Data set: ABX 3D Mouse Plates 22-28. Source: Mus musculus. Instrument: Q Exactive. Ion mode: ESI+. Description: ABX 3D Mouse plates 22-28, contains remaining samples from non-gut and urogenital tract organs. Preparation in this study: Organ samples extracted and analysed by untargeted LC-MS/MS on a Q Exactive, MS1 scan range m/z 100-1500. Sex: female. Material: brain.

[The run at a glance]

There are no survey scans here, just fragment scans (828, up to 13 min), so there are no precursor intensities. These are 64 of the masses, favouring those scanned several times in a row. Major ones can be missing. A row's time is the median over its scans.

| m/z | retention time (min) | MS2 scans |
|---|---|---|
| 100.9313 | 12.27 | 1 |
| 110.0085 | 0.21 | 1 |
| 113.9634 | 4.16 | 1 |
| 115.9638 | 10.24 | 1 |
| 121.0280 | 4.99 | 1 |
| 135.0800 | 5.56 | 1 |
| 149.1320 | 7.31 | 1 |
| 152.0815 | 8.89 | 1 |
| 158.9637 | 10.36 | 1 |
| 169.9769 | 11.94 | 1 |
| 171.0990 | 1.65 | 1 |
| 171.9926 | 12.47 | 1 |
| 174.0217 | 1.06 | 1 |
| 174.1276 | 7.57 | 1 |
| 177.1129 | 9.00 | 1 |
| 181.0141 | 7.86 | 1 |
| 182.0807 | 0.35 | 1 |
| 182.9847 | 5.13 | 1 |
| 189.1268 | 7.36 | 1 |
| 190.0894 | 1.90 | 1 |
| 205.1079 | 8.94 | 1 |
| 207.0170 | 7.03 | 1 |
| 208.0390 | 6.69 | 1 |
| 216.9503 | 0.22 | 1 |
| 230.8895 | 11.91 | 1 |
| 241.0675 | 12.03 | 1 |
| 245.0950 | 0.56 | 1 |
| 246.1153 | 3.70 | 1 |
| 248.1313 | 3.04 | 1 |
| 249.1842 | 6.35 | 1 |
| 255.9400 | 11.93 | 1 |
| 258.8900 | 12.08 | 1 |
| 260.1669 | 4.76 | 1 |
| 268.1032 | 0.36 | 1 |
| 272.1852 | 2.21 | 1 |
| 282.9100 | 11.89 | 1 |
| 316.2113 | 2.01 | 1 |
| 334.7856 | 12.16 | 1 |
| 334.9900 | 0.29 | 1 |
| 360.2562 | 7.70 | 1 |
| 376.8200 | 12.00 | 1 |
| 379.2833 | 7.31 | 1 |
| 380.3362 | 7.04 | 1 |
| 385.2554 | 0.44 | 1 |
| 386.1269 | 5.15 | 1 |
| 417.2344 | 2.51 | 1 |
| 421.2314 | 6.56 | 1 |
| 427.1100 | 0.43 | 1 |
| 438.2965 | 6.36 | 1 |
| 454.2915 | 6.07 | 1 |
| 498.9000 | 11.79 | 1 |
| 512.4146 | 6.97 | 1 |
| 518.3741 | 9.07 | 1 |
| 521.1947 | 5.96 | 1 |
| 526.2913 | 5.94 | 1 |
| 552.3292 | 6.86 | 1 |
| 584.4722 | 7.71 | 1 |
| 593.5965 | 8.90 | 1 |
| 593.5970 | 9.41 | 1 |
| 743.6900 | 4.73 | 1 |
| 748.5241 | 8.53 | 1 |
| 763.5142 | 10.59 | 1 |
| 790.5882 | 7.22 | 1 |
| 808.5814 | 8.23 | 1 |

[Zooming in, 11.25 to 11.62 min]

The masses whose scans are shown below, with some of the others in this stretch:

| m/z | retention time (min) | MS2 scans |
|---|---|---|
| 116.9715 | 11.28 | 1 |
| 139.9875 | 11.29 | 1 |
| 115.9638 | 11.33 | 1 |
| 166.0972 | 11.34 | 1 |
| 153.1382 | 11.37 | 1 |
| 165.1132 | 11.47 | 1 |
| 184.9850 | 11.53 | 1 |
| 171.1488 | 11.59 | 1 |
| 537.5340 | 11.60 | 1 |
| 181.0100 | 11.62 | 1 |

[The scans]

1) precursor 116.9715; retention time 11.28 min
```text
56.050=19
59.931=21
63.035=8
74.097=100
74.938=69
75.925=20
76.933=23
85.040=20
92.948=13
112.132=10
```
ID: Reads as inorganic or metal-containing ion. Confidence 0.80.

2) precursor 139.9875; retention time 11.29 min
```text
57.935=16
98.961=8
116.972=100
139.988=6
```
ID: Reads as inorganic or metal-containing ion. Confidence 0.80.

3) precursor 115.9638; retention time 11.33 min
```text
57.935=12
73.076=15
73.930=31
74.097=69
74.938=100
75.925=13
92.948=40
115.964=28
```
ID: Reads as inorganic or metal-containing ion. Confidence 0.80.

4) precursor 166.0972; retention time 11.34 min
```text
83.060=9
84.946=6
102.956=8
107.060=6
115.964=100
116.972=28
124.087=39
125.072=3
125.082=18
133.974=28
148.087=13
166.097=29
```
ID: The ion is C8H12N3O+. This scan alone may not settle the call. Some main peaks are unassigned, so the spectrum may be mixed.

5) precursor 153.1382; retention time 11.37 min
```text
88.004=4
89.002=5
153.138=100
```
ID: Tentative composition C9H17N2+. This scan alone may not settle the call.

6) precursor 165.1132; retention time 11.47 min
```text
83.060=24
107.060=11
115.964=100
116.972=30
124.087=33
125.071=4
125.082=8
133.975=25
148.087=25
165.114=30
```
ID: Tentative composition C8H13N4+. This scan alone may not settle the call. Some main peaks are unassigned, so the spectrum may be mixed.

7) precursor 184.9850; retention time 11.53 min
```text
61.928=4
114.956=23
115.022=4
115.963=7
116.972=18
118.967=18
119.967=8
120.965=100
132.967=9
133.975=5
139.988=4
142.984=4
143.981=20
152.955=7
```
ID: Reads as inorganic or metal-containing ion. Confidence 0.80.

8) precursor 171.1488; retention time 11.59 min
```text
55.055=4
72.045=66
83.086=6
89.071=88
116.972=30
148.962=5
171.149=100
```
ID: [M+H]+ of C9H18N2O; best candidate, uncertain: 3-Cyclohexyl-1,1-dimethylurea, CN(C)C(=O)NC1CCCCC1. Confidence 0.58.
Peak assignments:
55.055 C4H7+
72.045 C3H6NO+
83.086 C6H11+
89.071 C3H9N2O+
171.149 C9H19N2O+ precursor
Ranked candidates for C9H18N2O [M+H]+:
3-Cyclohexyl-1,1-dimethylurea, CN(C)C(=O)NC1CCCCC1: 58%
not listed: 42%

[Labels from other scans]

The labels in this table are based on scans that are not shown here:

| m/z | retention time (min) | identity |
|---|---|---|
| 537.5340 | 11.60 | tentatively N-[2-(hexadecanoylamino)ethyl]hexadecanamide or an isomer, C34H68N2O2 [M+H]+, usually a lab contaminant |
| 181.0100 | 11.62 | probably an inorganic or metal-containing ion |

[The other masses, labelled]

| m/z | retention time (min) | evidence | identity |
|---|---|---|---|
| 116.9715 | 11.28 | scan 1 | probably an inorganic or metal-containing ion |
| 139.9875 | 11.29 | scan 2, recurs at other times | probably an inorganic or metal-containing ion (perhaps background, or a peak's tail) |
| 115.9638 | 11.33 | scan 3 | probably an inorganic or metal-containing ion |
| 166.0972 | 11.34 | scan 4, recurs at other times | probably C8H12N3O+ (the spectrum may be mixed) (perhaps background, or a peak's tail) |
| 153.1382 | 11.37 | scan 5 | tentatively C9H17N2+ |
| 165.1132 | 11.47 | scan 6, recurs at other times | tentatively C8H13N4+ (the spectrum may be mixed) (perhaps background, or a peak's tail) |
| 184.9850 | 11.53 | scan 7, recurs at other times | probably an inorganic or metal-containing ion (perhaps background, or a peak's tail) |
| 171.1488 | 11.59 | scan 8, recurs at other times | tentatively 3-Cyclohexyl-1,1-dimethylurea, C9H18N2O [M+H]+ (perhaps background, or a peak's tail) |